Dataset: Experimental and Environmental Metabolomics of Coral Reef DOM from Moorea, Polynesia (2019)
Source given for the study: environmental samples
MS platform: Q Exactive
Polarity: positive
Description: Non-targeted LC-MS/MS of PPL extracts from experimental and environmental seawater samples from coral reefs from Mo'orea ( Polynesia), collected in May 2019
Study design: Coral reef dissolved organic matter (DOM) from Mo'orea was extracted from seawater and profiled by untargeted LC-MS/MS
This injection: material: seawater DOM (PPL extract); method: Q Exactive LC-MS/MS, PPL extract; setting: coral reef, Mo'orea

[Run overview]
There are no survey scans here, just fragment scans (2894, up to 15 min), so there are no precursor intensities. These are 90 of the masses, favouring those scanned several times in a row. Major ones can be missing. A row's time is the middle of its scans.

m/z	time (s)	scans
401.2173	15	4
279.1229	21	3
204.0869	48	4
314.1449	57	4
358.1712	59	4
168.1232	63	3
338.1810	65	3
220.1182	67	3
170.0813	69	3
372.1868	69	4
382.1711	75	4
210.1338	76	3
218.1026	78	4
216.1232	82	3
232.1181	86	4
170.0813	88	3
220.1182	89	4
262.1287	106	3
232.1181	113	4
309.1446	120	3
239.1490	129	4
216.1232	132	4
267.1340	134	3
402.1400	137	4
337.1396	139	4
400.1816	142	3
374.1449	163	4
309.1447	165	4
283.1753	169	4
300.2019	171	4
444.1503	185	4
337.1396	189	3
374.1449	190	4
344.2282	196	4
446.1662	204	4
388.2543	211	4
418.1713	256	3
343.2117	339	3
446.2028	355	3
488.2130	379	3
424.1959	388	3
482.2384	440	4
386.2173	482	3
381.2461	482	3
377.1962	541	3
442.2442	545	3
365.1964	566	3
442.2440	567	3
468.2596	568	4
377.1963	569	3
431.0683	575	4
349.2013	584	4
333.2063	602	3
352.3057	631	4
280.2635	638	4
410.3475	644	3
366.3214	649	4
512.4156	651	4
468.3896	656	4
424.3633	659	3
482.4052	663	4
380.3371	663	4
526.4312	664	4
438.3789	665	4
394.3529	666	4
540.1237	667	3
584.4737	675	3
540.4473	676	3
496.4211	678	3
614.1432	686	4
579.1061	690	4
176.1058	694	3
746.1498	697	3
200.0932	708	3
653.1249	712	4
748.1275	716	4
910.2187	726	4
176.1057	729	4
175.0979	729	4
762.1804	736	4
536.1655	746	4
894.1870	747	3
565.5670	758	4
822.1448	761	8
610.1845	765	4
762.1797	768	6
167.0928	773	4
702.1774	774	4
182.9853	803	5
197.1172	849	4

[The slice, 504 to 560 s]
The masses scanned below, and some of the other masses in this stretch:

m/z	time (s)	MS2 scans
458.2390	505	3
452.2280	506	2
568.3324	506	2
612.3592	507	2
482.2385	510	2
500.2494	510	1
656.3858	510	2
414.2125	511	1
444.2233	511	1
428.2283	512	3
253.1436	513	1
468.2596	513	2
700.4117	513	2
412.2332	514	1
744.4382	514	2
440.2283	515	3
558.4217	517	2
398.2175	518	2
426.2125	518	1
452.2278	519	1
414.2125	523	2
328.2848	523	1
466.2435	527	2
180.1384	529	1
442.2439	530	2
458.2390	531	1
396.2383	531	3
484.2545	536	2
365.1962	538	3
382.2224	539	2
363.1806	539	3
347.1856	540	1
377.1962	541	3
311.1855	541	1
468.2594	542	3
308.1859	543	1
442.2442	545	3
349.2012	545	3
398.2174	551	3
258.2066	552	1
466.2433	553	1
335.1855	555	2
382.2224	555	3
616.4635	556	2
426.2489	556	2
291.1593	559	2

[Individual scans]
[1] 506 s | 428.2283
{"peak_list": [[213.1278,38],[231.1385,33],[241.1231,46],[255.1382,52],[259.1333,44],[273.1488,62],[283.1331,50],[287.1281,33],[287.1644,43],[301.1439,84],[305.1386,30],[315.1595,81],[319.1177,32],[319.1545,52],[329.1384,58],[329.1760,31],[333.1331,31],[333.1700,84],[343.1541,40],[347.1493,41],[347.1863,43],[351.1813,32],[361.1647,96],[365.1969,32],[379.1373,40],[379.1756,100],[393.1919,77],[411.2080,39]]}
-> Ion C21H34NO8+, likely [M+NH4]+ of C21H30O8; structure open.
Peaks: 213.1278 C15H17O+; 231.1385 C15H19O2+; 283.1331 C18H19O3+; 287.1644 C18H23O3+; 301.1439 C18H21O4+; 315.1595 C19H23O4+; 319.1545 C18H23O5+; 329.1384 C19H21O5+; 329.1760 C20H25O4+; 333.1331 C18H21O6+; 333.1700 C19H25O5+; 343.1541 C20H23O5+; 347.1493 C19H23O6+; 347.1863 C20H27O5+; 351.1813 C19H27O6+; 361.1647 C20H25O6+; 365.1969 C20H29O6+; 379.1756 C20H27O7+; 393.1919 C21H29O7+

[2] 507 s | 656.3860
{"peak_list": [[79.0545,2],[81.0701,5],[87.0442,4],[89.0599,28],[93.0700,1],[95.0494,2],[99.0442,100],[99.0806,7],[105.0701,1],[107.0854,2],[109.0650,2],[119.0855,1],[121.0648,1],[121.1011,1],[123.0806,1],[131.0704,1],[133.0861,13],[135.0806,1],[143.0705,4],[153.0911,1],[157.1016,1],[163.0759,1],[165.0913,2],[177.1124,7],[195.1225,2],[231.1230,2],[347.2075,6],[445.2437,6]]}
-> Ion C30H58NO14+, likely [M+NH4]+ of C30H54O14; structure open. Likely class: Carboxylic acids and derivatives.
Peaks: 81.0701 C6H9+; 87.0442 C4H7O2+; 89.0599 C4H9O2+; 99.0442 C5H7O2+; 99.0806 C6H11O+; 133.0861 C6H13O3+; 143.0705 C7H11O3+; 177.1124 C8H17O4+; 347.2075 C17H31O7+

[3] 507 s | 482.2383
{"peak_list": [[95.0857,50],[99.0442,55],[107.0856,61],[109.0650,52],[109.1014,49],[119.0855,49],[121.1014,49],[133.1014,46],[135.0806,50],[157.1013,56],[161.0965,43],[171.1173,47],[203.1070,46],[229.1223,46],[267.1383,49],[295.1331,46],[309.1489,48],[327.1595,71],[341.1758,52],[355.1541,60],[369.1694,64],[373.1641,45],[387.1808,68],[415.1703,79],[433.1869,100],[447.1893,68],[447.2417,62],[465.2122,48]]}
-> Ion formula C24H36NO9+; adduct and structure open.
Peaks: 95.0857 C7H11+; 99.0442 C5H7O2+; 107.0856 C8H11+; 109.0650 C7H9O+; 109.1014 C8H13+; 119.0855 C9H11+; 121.1014 C9H13+; 133.1014 C10H13+; 135.0806 C9H11O+; 157.1013 C12H13+; 161.0965 C11H13O+; 171.1173 C13H15+; 203.1070 C13H15O2+; 229.1223 C15H17O2+; 341.1758 C21H25O4+; 355.1541 C21H23O5+; 369.1694 C22H25O5+; 373.1641 C21H25O6+; 387.1808 C22H27O6+; 433.1869 C23H29O8+; 465.2122 C24H33O9+

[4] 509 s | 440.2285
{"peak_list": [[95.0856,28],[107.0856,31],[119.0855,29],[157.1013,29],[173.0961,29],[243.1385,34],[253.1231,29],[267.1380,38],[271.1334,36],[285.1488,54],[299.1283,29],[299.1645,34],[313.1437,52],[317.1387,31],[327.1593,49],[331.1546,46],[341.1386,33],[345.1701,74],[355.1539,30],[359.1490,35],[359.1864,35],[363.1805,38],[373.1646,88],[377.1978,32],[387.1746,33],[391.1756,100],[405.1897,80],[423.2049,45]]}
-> Ion formula C22H34NO8+; adduct and structure open.
Peaks: 95.0856 C7H11+; 107.0856 C8H11+; 119.0855 C9H11+; 157.1013 C12H13+; 173.0961 C12H13O+; 243.1385 C16H19O2+; 299.1645 C19H23O3+; 313.1437 C19H21O4+; 327.1593 C20H23O4+; 331.1546 C19H23O5+; 341.1386 C20H21O5+; 345.1701 C20H25O5+; 355.1539 C21H23O5+; 359.1490 C20H23O6+; 359.1864 C21H27O5+; 363.1805 C20H27O6+; 373.1646 C21H25O6+; 391.1756 C21H27O7+

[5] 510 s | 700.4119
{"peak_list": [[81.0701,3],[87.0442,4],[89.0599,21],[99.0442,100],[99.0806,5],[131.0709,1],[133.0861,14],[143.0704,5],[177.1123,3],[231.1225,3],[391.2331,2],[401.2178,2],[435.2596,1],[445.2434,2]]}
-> Ion C32H62NO15+, likely [M+NH4]+ of C32H58O15; structure open. Likely class: Carboxylic acids and derivatives.
Peaks: 89.0599 C4H9O2+; 99.0442 C5H7O2+; 99.0806 C6H11O+; 133.0861 C6H13O3+; 143.0704 C7H11O3+

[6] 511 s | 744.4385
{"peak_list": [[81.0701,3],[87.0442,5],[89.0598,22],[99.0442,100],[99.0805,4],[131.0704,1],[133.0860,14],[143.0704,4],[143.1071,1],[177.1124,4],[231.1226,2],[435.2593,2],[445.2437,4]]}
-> Ion C34H66NO16+, likely [M+NH4]+ of C34H62O16; structure open.
Peaks: 87.0442 C4H7O2+; 89.0598 C4H9O2+; 99.0442 C5H7O2+; 99.0805 C6H11O+; 133.0860 C6H13O3+

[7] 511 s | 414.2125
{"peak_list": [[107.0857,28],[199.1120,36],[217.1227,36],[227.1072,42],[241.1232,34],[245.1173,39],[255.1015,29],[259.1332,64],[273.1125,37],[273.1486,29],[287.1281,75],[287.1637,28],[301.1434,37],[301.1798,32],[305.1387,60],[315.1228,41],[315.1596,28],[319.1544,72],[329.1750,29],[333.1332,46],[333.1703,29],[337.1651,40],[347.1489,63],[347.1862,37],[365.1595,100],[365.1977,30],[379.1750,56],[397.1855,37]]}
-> Ion C20H32NO8+, likely [M+NH4]+ of C20H28O8; structure open.
Peaks: 107.0857 C8H11+; 199.1120 C14H15O+; 217.1227 C14H17O2+; 227.1072 C15H15O2+; 273.1486 C17H21O3+; 287.1281 C17H19O4+; 287.1637 C18H23O3+; 301.1434 C18H21O4+; 301.1798 C19H25O3+; 305.1387 C17H21O5+; 315.1228 C18H19O5+; 315.1596 C19H23O4+; 319.1544 C18H23O5+; 333.1332 C18H21O6+; 333.1703 C19H25O5+; 337.1651 C18H25O6+; 347.1489 C19H23O6+; 365.1595 C19H25O7+; 379.1750 C20H27O7+; 397.1855 C20H29O8+

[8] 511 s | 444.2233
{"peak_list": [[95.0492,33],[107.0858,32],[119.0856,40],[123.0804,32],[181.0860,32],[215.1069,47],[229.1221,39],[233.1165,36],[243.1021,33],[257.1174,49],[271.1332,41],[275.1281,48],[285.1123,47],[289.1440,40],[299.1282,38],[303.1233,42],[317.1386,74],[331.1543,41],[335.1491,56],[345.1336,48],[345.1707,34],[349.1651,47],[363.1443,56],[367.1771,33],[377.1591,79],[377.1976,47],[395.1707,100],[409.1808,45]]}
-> Ion C21H34NO9+, likely [M+NH4]+ of C21H30O9; structure open.
Peaks: 95.0492 C6H7O+; 107.0858 C8H11+; 119.0856 C9H11+; 123.0804 C8H11O+; 181.0860 C10H13O3+; 215.1069 C14H15O2+; 229.1221 C15H17O2+; 233.1165 C14H17O3+; 243.1021 C15H15O3+; 299.1282 C18H19O4+; 317.1386 C18H21O5+; 331.1543 C19H23O5+; 335.1491 C18H23O6+; 345.1336 C19H21O6+; 345.1707 C20H25O5+; 349.1651 C19H25O6+; 363.1443 C19H23O7+; 377.1591 C20H25O7+; 395.1707 C20H27O8+

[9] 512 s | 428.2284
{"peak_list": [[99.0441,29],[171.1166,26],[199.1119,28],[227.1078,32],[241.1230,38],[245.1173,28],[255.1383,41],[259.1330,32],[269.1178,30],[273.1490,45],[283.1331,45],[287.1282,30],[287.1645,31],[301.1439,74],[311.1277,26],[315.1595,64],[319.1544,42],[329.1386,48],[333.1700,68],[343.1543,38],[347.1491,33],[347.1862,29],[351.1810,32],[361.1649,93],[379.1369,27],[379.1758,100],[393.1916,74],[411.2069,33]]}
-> Ion C21H34NO8+, likely [M+NH4]+ of C21H30O8; structure open.
Peaks: 99.0441 C5H7O2+; 171.1166 C13H15+; 199.1119 C14H15O+; 227.1078 C15H15O2+; 283.1331 C18H19O3+; 287.1645 C18H23O3+; 301.1439 C18H21O4+; 311.1277 C19H19O4+; 315.1595 C19H23O4+; 319.1544 C18H23O5+; 329.1386 C19H21O5+; 333.1700 C19H25O5+; 343.1543 C20H23O5+; 347.1491 C19H23O6+; 347.1862 C20H27O5+; 351.1810 C19H27O6+; 361.1649 C20H25O6+; 379.1758 C20H27O7+; 393.1916 C21H29O7+

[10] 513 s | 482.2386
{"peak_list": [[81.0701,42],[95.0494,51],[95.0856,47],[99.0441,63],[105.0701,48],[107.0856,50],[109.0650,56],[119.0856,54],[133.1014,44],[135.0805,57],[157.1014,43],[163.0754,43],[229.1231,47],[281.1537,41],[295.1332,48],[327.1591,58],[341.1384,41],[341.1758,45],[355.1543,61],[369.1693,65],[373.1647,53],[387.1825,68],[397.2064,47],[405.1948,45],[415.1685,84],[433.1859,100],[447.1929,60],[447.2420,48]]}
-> Ion formula C24H36NO9+; adduct and structure open.
Peaks: 81.0701 C6H9+; 95.0494 C6H7O+; 95.0856 C7H11+; 99.0441 C5H7O2+; 105.0701 C8H9+; 107.0856 C8H11+; 109.0650 C7H9O+; 119.0856 C9H11+; 133.1014 C10H13+; 135.0805 C9H11O+; 157.1014 C12H13+; 163.0754 C10H11O2+; 229.1231 C15H17O2+; 341.1758 C21H25O4+; 355.1543 C21H23O5+; 369.1693 C22H25O5+; 373.1647 C21H25O6+; 433.1859 C23H29O8+

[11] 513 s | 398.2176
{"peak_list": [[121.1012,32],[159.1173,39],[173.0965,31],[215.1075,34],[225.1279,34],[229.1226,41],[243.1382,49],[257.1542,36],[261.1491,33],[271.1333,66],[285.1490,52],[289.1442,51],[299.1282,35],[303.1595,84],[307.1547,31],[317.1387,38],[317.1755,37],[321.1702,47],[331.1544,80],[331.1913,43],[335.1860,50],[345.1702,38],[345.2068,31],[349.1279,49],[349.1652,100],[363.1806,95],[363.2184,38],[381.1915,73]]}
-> Ion C20H32NO7+, likely [M+NH4]+ of C20H28O7; structure open.
Peaks: 121.1012 C9H13+; 159.1173 C12H15+; 173.0965 C12H13O+; 215.1075 C14H15O2+; 257.1542 C17H21O2+; 261.1491 C16H21O3+; 271.1333 C17H19O3+; 285.1490 C18H21O3+; 289.1442 C17H21O4+; 299.1282 C18H19O4+; 303.1595 C18H23O4+; 307.1547 C17H23O5+; 317.1387 C18H21O5+; 317.1755 C19H25O4+; 321.1702 C18H25O5+; 331.1544 C19H23O5+; 335.1860 C19H27O5+; 345.1702 C20H25O5+; 349.1652 C19H25O6+; 363.1806 C20H27O6+; 381.1915 C20H29O7+

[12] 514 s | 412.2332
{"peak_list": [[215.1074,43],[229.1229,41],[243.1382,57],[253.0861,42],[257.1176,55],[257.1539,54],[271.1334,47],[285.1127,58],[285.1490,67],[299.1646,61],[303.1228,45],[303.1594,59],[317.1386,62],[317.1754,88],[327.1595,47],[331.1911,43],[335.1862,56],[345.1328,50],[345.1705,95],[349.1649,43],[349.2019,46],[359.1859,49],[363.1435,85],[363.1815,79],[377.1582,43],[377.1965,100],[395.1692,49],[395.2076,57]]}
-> Ion C21H34NO7+, likely [M+NH4]+ of C21H30O7; structure open.
Peaks: 215.1074 C14H15O2+; 285.1490 C18H21O3+; 299.1646 C19H23O3+; 303.1594 C18H23O4+; 317.1386 C18H21O5+; 317.1754 C19H25O4+; 327.1595 C20H23O4+; 331.1911 C20H27O4+; 335.1862 C19H27O5+; 345.1705 C20H25O5+; 349.1649 C19H25O6+; 349.2019 C20H29O5+; 359.1859 C21H27O5+; 363.1815 C20H27O6+; 377.1965 C21H29O6+; 395.2076 C21H31O7+

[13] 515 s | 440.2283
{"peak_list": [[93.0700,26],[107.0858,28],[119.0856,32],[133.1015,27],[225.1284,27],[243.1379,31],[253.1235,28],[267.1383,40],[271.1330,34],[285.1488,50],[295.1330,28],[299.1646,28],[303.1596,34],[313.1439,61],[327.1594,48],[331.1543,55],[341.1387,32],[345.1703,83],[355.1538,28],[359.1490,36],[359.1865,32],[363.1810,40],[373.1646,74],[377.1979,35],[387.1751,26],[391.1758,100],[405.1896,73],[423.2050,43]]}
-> Ion C22H34NO8+, likely [M+NH4]+ of C22H30O8; structure open.
Peaks: 93.0700 C7H9+; 107.0858 C8H11+; 119.0856 C9H11+; 133.1015 C10H13+; 225.1284 C16H17O+; 243.1379 C16H19O2+; 295.1330 C19H19O3+; 299.1646 C19H23O3+; 303.1596 C18H23O4+; 313.1439 C19H21O4+; 327.1594 C20H23O4+; 331.1543 C19H23O5+; 341.1387 C20H21O5+; 345.1703 C20H25O5+; 355.1538 C21H23O5+; 359.1490 C20H23O6+; 359.1865 C21H27O5+; 363.1810 C20H27O6+; 373.1646 C21H25O6+; 391.1758 C21H27O7+

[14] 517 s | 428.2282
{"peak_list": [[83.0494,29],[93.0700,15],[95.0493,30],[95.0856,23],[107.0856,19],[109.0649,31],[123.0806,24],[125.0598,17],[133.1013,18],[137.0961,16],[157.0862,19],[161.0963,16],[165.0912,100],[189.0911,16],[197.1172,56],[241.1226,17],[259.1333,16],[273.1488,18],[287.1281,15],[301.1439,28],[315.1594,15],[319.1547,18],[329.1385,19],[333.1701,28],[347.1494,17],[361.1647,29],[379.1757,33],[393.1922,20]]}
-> Ion C21H34NO8+, likely [M+NH4]+ of C21H30O8; structure open.
Peaks: 83.0494 C5H7O+; 93.0700 C7H9+; 95.0493 C6H7O+; 95.0856 C7H11+; 107.0856 C8H11+; 109.0649 C7H9O+; 123.0806 C8H11O+; 125.0598 C7H9O2+; 133.1013 C10H13+; 137.0961 C9H13O+; 157.0862 C8H13O3+; 161.0963 C11H13O+; 165.0912 C10H13O2+; 189.0911 C12H13O2+; 197.1172 C11H17O3+; 301.1439 C18H21O4+; 315.1594 C19H23O4+; 319.1547 C18H23O5+; 329.1385 C19H21O5+; 333.1701 C19H25O5+; 347.1494 C19H23O6+; 361.1647 C20H25O6+; 379.1757 C20H27O7+; 393.1922 C21H29O7+

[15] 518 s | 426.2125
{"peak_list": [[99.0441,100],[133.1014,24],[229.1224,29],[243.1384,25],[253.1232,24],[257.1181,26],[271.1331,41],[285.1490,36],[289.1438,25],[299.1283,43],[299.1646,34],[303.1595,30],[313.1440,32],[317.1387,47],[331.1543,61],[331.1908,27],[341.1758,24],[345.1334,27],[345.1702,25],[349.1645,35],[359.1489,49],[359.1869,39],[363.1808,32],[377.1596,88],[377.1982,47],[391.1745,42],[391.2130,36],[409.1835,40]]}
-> Ion C21H32NO8+, likely [M+NH4]+ of C21H28O8; structure open.
Peaks: 99.0441 C5H7O2+; 133.1014 C10H13+; 229.1224 C15H17O2+; 243.1384 C16H19O2+; 285.1490 C18H21O3+; 289.1438 C17H21O4+; 299.1283 C18H19O4+; 299.1646 C19H23O3+; 303.1595 C18H23O4+; 313.1440 C19H21O4+; 317.1387 C18H21O5+; 331.1543 C19H23O5+; 331.1908 C20H27O4+; 345.1334 C19H21O6+; 345.1702 C20H25O5+; 349.1645 C19H25O6+; 359.1489 C20H23O6+; 363.1808 C20H27O6+; 377.1596 C20H25O7+; 391.1745 C21H27O7+

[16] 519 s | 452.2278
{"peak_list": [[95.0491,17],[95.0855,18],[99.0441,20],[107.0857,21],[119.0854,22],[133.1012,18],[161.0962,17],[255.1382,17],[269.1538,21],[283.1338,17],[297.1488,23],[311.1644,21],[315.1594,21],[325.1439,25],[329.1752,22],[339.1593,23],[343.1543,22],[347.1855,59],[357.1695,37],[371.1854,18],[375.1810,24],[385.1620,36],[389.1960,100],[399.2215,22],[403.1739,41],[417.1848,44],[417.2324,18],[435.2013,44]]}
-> Ion C23H34NO8+, likely [M+NH4]+ of C23H30O8; structure open.
Peaks: 95.0491 C6H7O+; 95.0855 C7H11+; 99.0441 C5H7O2+; 107.0857 C8H11+; 119.0854 C9H11+; 133.1012 C10H13+; 161.0962 C11H13O+; 255.1382 C17H19O2+; 269.1538 C18H21O2+; 311.1644 C20H23O3+; 315.1594 C19H23O4+; 325.1439 C20H21O4+; 329.1752 C20H25O4+; 339.1593 C21H23O4+; 343.1543 C20H23O5+; 347.1855 C20H27O5+; 357.1695 C21H25O5+; 371.1854 C22H27O5+; 375.1810 C21H27O6+; 389.1960 C22H29O6+; 435.2013 C23H31O8+

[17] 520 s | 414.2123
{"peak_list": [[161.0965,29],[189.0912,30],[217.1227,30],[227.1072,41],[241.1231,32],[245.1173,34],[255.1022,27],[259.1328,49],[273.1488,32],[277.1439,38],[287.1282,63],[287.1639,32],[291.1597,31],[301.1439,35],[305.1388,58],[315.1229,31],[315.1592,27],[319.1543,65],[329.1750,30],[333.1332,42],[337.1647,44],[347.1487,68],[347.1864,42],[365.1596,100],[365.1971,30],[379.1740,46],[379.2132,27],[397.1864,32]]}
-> Ion C20H32NO8+, likely [M+NH4]+ of C20H28O8; structure open.
Peaks: 161.0965 C11H13O+; 189.0912 C12H13O2+; 217.1227 C14H17O2+; 227.1072 C15H15O2+; 273.1488 C17H21O3+; 277.1439 C16H21O4+; 287.1282 C17H19O4+; 287.1639 C18H23O3+; 291.1597 C17H23O4+; 301.1439 C18H21O4+; 305.1388 C17H21O5+; 315.1229 C18H19O5+; 315.1592 C19H23O4+; 319.1543 C18H23O5+; 333.1332 C18H21O6+; 337.1647 C18H25O6+; 347.1487 C19H23O6+; 365.1596 C19H25O7+; 397.1864 C20H29O8+

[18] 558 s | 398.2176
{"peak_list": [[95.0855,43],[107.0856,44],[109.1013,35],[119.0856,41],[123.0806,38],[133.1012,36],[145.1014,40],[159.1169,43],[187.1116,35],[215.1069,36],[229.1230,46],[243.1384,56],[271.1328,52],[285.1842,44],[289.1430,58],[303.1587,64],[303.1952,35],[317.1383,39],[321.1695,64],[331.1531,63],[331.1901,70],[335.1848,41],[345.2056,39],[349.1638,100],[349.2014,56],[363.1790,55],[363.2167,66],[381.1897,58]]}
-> Ion C20H32NO7+, likely [M+NH4]+ of C20H28O7; structure open.
Peaks: 95.0855 C7H11+; 107.0856 C8H11+; 109.1013 C8H13+; 119.0856 C9H11+; 123.0806 C8H11O+; 133.1012 C10H13+; 145.1014 C11H13+; 159.1169 C12H15+; 187.1116 C13H15O+; 215.1069 C14H15O2+; 271.1328 C17H19O3+; 285.1842 C19H25O2+; 289.1430 C17H21O4+; 303.1587 C18H23O4+; 303.1952 C19H27O3+; 317.1383 C18H21O5+; 321.1695 C18H25O5+; 335.1848 C19H27O5+; 349.1638 C19H25O6+

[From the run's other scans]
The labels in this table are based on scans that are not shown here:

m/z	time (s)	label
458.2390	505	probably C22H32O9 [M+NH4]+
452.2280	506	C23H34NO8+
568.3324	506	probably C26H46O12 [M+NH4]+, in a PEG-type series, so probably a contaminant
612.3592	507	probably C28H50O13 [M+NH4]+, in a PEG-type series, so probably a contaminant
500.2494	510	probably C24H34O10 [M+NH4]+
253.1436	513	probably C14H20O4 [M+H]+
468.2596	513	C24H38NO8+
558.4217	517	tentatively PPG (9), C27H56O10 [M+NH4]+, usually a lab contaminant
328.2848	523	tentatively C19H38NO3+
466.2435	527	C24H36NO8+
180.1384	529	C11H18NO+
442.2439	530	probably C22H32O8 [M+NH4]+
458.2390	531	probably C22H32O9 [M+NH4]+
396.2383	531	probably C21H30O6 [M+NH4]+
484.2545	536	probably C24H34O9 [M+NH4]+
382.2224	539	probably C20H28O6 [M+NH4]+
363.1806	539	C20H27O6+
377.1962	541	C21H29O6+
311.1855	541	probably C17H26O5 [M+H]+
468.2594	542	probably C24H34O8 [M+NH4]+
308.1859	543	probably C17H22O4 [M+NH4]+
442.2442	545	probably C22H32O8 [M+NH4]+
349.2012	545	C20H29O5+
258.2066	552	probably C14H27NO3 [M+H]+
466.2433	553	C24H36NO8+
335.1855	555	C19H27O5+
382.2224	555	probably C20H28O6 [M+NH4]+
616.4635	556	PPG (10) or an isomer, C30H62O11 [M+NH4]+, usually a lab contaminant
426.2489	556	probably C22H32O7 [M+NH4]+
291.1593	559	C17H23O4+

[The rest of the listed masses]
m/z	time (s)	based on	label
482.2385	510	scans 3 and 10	C24H36NO9+
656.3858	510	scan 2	probably C30H54O14 [M+NH4]+, in a PEG-type series, so probably a contaminant
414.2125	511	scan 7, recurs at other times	probably C20H28O8 [M+NH4]+ (perhaps background, or a peak's tail)
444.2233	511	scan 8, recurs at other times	probably C21H30O9 [M+NH4]+ (perhaps background, or a peak's tail)
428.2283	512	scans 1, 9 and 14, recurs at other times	probably C21H30O8 [M+NH4]+ (perhaps background, or a peak's tail)
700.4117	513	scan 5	probably C32H58O15 [M+NH4]+, in a PEG-type series, so probably a contaminant
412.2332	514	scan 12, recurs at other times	probably C21H30O7 [M+NH4]+ (perhaps background, or a peak's tail)
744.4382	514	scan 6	probably C34H62O16 [M+NH4]+, in a PEG-type series, so probably a contaminant
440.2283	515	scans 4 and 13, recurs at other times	probably C22H30O8 [M+NH4]+ (perhaps background, or a peak's tail)
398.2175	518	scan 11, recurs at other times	probably C20H28O7 [M+NH4]+ (perhaps background, or a peak's tail)
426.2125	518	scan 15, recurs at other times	probably C21H28O8 [M+NH4]+ (perhaps background, or a peak's tail)
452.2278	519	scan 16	probably C23H30O8 [M+NH4]+
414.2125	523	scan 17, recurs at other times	probably C20H28O8 [M+NH4]+ (perhaps background, or a peak's tail)
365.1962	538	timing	probably [M+H]+ of the molecule that gives 382.2224 (C20H28O6)
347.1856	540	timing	probably [M+H-H2O]+ of the molecule that gives 382.2224 (C20H28O6)
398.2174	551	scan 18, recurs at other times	probably C20H28O7 [M+NH4]+ (perhaps background, or a peak's tail)

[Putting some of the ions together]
- At 539 s, 3 masses probably come from one molecule, C20H28O6: 382.2224 [M+NH4]+, 365.1962 [M+H]+ and 347.1856 [M+H-H2O]+.